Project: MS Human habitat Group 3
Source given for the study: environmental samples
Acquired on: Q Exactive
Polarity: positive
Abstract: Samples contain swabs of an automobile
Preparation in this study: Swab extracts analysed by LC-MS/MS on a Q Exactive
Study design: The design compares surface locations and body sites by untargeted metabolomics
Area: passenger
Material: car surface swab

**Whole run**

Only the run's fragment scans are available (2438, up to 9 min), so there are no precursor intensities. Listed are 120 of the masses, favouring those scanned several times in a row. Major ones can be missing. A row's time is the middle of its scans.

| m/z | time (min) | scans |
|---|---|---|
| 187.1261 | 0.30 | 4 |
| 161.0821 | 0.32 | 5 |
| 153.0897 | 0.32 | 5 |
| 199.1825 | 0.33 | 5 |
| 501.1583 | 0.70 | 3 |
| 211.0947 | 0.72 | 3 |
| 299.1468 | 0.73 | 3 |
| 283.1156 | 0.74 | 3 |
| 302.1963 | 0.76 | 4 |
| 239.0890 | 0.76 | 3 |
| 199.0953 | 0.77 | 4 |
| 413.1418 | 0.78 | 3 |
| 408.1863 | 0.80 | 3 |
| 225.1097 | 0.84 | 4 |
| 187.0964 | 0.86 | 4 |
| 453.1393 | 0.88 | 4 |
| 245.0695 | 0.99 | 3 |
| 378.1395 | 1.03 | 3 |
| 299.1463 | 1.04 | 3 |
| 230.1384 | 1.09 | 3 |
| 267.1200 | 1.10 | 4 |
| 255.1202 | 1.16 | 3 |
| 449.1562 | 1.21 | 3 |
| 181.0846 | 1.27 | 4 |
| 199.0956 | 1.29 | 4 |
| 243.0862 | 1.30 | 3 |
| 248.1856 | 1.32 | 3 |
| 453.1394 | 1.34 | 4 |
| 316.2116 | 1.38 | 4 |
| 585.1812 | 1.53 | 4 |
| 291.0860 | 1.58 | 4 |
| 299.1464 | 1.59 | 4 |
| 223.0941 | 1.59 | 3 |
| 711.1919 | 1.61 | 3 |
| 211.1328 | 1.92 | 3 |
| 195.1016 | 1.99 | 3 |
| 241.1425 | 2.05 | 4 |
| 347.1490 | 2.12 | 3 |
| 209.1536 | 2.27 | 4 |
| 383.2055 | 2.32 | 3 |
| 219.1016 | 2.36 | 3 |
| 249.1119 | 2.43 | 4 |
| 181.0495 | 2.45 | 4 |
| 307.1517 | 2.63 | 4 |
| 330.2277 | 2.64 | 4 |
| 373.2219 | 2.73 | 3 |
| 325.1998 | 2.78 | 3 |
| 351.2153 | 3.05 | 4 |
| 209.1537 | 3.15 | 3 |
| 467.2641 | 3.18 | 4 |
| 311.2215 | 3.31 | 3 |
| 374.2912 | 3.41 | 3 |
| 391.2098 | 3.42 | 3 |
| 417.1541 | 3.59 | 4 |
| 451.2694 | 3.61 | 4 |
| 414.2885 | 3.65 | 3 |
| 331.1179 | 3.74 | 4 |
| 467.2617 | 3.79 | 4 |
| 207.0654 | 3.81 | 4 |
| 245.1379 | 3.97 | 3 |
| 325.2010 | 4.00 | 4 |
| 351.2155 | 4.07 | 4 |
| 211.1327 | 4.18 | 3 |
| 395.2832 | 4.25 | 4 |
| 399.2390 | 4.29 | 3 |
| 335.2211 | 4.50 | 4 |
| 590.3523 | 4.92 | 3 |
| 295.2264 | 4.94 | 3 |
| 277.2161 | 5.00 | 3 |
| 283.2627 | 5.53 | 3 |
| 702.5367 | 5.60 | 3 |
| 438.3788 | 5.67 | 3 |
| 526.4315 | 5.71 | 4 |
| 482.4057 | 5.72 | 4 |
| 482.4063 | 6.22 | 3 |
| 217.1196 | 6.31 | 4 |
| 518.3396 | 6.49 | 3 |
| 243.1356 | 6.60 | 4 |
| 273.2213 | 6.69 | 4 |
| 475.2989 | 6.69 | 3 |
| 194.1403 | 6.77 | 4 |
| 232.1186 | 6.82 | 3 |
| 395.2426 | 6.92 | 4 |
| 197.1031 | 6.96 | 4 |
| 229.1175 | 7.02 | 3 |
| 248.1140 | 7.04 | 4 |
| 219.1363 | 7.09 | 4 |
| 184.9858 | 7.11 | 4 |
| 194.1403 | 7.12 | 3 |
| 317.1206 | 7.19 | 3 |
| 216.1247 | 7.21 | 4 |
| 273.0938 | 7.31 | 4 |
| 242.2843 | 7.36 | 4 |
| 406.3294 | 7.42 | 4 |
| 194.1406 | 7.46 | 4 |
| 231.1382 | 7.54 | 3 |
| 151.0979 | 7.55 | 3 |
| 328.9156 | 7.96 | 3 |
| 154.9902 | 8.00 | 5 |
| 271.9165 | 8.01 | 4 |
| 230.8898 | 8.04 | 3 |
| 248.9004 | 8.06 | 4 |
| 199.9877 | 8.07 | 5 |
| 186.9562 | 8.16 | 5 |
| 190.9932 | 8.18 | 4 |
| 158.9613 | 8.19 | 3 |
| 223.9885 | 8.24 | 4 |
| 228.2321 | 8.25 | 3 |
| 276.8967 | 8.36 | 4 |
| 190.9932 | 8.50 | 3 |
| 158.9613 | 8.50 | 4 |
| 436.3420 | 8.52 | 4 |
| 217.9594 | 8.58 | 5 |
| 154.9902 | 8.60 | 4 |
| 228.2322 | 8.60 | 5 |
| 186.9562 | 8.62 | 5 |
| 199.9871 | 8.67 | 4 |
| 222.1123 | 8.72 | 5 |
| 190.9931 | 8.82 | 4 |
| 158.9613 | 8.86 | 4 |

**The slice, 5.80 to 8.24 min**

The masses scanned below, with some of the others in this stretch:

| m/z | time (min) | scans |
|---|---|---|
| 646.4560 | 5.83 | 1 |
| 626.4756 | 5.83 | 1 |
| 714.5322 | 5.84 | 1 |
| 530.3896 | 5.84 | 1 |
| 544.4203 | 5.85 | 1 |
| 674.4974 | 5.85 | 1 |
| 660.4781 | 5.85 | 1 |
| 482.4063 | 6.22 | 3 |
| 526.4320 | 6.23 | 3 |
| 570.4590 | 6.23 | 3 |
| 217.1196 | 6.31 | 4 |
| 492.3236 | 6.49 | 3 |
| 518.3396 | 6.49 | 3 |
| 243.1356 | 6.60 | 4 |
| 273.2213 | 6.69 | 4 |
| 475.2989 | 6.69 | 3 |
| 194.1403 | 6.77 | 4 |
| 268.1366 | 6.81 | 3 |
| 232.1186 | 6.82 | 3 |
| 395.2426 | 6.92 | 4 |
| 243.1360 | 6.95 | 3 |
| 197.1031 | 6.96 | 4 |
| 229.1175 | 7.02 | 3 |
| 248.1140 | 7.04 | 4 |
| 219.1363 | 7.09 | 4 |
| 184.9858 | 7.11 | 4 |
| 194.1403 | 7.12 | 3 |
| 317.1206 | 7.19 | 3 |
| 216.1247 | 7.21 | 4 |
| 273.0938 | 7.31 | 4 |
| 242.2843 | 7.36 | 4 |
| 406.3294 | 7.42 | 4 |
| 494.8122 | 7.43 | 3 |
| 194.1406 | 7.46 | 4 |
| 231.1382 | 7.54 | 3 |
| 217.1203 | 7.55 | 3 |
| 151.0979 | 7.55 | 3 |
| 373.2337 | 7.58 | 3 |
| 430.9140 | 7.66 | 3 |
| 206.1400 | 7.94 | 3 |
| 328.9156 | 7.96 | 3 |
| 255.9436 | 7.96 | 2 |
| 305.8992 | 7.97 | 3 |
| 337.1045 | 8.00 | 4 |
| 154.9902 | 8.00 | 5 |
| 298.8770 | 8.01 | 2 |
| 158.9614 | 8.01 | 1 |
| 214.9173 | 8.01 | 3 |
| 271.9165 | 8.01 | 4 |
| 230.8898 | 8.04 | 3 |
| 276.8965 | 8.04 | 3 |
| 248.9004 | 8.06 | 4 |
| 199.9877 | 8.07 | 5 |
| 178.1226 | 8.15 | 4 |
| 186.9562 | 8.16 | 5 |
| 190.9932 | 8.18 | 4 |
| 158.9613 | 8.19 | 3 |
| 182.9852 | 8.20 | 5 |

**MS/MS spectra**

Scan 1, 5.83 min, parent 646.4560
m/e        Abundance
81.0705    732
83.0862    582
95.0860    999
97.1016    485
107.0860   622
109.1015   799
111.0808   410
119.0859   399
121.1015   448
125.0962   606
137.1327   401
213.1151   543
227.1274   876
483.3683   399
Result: Best ion formula, uncertain: C34H64NO10+. This scan alone may not settle the call.
Annotated peaks: 81.0705: C6H9+; 83.0862: C6H11+; 95.0860: C7H11+; 97.1016: C7H13+; 107.0860: C8H11+; 109.1015: C8H13+; 111.0808: C7H11O+; 119.0859: C9H11+; 137.1327: C10H17+; 213.1151: C14H15NO+•; 227.1274: C12H19O4+; 483.3683: C28H51O6+ (loss of C6H13NO4)

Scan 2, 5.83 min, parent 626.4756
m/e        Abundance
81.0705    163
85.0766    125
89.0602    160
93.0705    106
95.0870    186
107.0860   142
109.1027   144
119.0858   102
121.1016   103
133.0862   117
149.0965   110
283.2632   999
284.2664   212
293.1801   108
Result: Small ions: 119.0858 C9H11+, 107.0860 C8H11+, 93.0705 C7H9+, 89.0602 C4H9O2+, 85.0766 C4H9N2+, 81.0705 C6H9+.

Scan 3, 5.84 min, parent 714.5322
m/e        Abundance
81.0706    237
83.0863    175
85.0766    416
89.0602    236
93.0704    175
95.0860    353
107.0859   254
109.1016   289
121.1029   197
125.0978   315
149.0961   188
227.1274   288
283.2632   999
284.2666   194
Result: Likely formula C36H72O12 ([M+NH4]+, ion C36H76NO12+). This scan alone may not settle the call.
Annotated peaks: 81.0706: C6H9+; 83.0863: C6H11+; 89.0602: C4H9O2+; 93.0704: C7H9+; 95.0860: C7H11+; 107.0859: C8H11+; 109.1016: C8H13+; 227.1274: C12H19O4+; 283.2632: C18H35O2+
Possible structures for C36H72O12 [M+NH4]+ (probability): CCCCCCCCCCCCCCCC(=O)OCCOCCOCCOCCOCCOCCOCCOCCOCCOCCO 0.49; other 0.51

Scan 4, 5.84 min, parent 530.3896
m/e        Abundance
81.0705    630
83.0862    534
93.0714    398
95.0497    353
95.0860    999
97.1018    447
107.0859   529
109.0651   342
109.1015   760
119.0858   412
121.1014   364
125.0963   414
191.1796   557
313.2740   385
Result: Small ions: 119.0858 C9H11+, 109.1015 C8H13+, 109.0651 C7H9O+, 107.0859 C8H11+, 97.1018 C7H13+, 95.0860 C7H11+, 95.0497 C6H7O+, 83.0862 C6H11+, 81.0705 C6H9+.

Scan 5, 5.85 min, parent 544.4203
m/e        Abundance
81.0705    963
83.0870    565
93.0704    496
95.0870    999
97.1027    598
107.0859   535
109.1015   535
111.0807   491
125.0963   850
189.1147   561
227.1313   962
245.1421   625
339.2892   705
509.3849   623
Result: Composition C30H58NO7+; not identified further.
Annotated peaks: 81.0705: C6H9+; 93.0704: C7H9+; 107.0859: C8H11+; 109.1015: C8H13+; 111.0807: C7H11O+; 189.1147: C12H15NO+•; 227.1313: C15H17NO+•; 245.1421: C15H19NO2+•; 339.2892: C21H39O3+; 509.3849: C30H53O6+ (loss of H2O + NH3)

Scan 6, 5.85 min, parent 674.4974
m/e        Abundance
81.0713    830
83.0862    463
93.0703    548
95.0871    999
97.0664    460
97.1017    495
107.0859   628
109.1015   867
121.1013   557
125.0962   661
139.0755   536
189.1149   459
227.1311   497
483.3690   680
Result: Small ions: 109.1015 C8H13+, 107.0859 C8H11+, 97.1017 C7H13+, 93.0703 C7H9+, 83.0862 C6H11+.

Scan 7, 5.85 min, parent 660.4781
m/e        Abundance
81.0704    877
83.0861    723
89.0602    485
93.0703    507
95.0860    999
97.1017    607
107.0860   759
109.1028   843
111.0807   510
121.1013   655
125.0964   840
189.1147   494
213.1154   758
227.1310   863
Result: Small ions: 111.0807 C7H11O+, 107.0860 C8H11+, 97.1017 C7H13+, 95.0860 C7H11+, 93.0703 C7H9+, 89.0602 C4H9O2+, 83.0861 C6H11+, 81.0704 C6H9+.

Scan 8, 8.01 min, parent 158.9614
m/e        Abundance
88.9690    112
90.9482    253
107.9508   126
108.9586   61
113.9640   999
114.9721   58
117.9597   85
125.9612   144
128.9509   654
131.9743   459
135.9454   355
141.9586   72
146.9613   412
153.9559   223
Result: Reads as salt cluster ion.

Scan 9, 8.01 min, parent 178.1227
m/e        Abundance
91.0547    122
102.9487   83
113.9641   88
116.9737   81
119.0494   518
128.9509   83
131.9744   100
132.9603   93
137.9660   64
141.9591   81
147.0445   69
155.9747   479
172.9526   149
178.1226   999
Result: Best ion formula, uncertain: C11H16NO+.

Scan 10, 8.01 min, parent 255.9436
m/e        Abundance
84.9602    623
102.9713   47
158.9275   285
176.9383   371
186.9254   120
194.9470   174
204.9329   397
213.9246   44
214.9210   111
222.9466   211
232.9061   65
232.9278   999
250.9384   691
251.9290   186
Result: Reads as inorganic or metal-containing ion.

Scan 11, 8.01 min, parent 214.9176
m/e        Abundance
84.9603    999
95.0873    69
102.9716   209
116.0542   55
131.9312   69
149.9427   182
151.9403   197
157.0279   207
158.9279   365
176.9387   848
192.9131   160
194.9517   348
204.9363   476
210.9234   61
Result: Reads as inorganic or metal-containing ion.

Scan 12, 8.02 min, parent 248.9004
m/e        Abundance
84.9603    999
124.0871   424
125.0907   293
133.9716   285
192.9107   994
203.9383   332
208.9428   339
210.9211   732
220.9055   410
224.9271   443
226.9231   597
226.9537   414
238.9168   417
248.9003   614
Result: Reads as inorganic or metal-containing ion.

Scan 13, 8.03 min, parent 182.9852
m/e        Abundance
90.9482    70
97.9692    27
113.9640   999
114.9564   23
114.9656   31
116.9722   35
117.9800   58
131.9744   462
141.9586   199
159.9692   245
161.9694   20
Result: Reads as inorganic or metal-containing ion.

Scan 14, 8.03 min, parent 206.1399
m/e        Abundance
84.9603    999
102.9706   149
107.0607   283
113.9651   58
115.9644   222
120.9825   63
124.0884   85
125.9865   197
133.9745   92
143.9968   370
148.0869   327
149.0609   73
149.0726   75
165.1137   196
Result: Best ion formula, uncertain: C10H16N5+. This spectrum alone may not be enough to confirm it. Much of the strong signal is not assigned to this ion.

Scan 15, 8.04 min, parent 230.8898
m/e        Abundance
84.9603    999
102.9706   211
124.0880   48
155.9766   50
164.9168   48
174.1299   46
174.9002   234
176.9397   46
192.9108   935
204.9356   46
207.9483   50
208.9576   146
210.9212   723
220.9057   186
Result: Reads as inorganic or metal-containing ion.

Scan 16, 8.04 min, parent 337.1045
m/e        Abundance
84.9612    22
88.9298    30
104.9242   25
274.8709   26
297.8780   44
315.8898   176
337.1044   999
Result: Composition C18H18NaO5+; not identified further. Another ion of the same compound would help confirm this.

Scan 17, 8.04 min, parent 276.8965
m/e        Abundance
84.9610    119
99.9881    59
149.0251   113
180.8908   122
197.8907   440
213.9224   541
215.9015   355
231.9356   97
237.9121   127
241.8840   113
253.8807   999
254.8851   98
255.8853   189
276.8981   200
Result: Reads as inorganic or metal-containing ion.

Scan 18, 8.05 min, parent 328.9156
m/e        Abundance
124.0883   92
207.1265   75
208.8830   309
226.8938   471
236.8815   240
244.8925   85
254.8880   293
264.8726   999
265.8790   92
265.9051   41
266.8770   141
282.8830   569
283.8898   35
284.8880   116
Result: Reads as inorganic or metal-containing ion.

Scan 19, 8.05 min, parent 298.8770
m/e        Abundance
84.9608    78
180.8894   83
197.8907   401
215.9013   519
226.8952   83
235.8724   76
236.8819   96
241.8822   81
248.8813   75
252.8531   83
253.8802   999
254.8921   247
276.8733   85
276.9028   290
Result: Reads as inorganic or metal-containing ion.

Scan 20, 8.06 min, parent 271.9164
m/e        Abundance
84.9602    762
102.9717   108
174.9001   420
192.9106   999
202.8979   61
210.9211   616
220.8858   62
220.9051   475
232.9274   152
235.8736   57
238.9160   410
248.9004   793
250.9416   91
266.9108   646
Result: Reads as inorganic or metal-containing ion.

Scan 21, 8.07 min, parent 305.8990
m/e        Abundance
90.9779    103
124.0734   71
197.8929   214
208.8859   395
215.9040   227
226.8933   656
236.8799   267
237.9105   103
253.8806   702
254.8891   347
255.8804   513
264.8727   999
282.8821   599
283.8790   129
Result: Reads as inorganic or metal-containing ion.

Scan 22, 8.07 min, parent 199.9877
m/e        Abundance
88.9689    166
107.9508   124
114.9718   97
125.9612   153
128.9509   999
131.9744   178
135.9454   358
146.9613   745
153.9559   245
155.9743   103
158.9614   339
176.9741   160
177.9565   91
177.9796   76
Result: Reads as inorganic or metal-containing ion.

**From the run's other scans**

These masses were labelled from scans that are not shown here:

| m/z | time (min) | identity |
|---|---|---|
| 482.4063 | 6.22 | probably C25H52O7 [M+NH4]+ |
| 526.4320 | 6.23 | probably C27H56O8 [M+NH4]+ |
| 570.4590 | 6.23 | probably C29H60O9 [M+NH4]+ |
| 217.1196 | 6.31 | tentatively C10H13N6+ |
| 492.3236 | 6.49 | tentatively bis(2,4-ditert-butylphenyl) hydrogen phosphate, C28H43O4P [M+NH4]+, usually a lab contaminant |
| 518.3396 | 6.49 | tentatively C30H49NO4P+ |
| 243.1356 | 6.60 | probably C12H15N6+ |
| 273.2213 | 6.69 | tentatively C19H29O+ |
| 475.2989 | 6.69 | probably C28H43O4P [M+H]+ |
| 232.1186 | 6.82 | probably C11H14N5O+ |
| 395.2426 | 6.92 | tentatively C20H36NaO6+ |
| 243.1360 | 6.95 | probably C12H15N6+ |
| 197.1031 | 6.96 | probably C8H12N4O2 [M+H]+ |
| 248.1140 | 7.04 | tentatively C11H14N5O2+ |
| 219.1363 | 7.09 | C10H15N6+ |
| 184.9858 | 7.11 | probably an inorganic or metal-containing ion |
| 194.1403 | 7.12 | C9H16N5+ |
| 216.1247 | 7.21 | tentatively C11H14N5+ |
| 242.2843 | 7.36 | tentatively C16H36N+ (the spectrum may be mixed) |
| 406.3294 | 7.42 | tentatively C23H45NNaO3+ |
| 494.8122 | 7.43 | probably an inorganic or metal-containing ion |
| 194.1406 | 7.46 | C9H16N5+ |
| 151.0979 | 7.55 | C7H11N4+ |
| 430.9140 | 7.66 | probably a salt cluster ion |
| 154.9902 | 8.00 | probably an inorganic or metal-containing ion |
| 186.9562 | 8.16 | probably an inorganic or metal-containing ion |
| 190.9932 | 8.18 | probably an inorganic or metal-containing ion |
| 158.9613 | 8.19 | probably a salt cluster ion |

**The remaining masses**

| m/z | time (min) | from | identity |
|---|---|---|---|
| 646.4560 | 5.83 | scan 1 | tentatively C34H64NO10+ |
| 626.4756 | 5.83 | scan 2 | unknown |
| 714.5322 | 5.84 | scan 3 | probably C36H72O12 [M+NH4]+ |
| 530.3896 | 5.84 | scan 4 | unknown |
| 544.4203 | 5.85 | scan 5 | C30H58NO7+ |
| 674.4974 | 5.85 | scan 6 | unknown |
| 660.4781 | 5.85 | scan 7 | unknown |
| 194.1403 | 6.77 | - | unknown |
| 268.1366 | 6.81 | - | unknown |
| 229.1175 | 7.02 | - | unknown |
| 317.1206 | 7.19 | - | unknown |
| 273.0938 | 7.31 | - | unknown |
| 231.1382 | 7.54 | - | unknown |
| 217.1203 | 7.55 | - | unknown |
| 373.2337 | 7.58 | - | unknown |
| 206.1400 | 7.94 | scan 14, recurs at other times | tentatively C10H16N5+ (the spectrum may be mixed) (perhaps background, or a peak's tail) |
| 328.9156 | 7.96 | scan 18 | probably an inorganic or metal-containing ion |
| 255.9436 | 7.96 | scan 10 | probably an inorganic or metal-containing ion |
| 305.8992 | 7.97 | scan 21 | probably an inorganic or metal-containing ion |
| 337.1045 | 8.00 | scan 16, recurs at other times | probably C18H18NaO5+ (perhaps background, or a peak's tail) |
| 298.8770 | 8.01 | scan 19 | probably an inorganic or metal-containing ion |
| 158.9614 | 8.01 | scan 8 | probably a salt cluster ion |
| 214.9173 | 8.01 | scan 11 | probably an inorganic or metal-containing ion |
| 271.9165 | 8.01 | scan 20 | probably an inorganic or metal-containing ion |
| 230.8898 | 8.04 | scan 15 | probably an inorganic or metal-containing ion |
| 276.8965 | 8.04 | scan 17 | probably an inorganic or metal-containing ion |
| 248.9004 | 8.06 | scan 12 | probably an inorganic or metal-containing ion |
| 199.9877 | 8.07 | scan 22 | probably an inorganic or metal-containing ion |
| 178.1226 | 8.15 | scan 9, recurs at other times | tentatively C11H16NO+ (perhaps background, or a peak's tail) |
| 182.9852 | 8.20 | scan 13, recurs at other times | probably an inorganic or metal-containing ion (perhaps background, or a peak's tail) |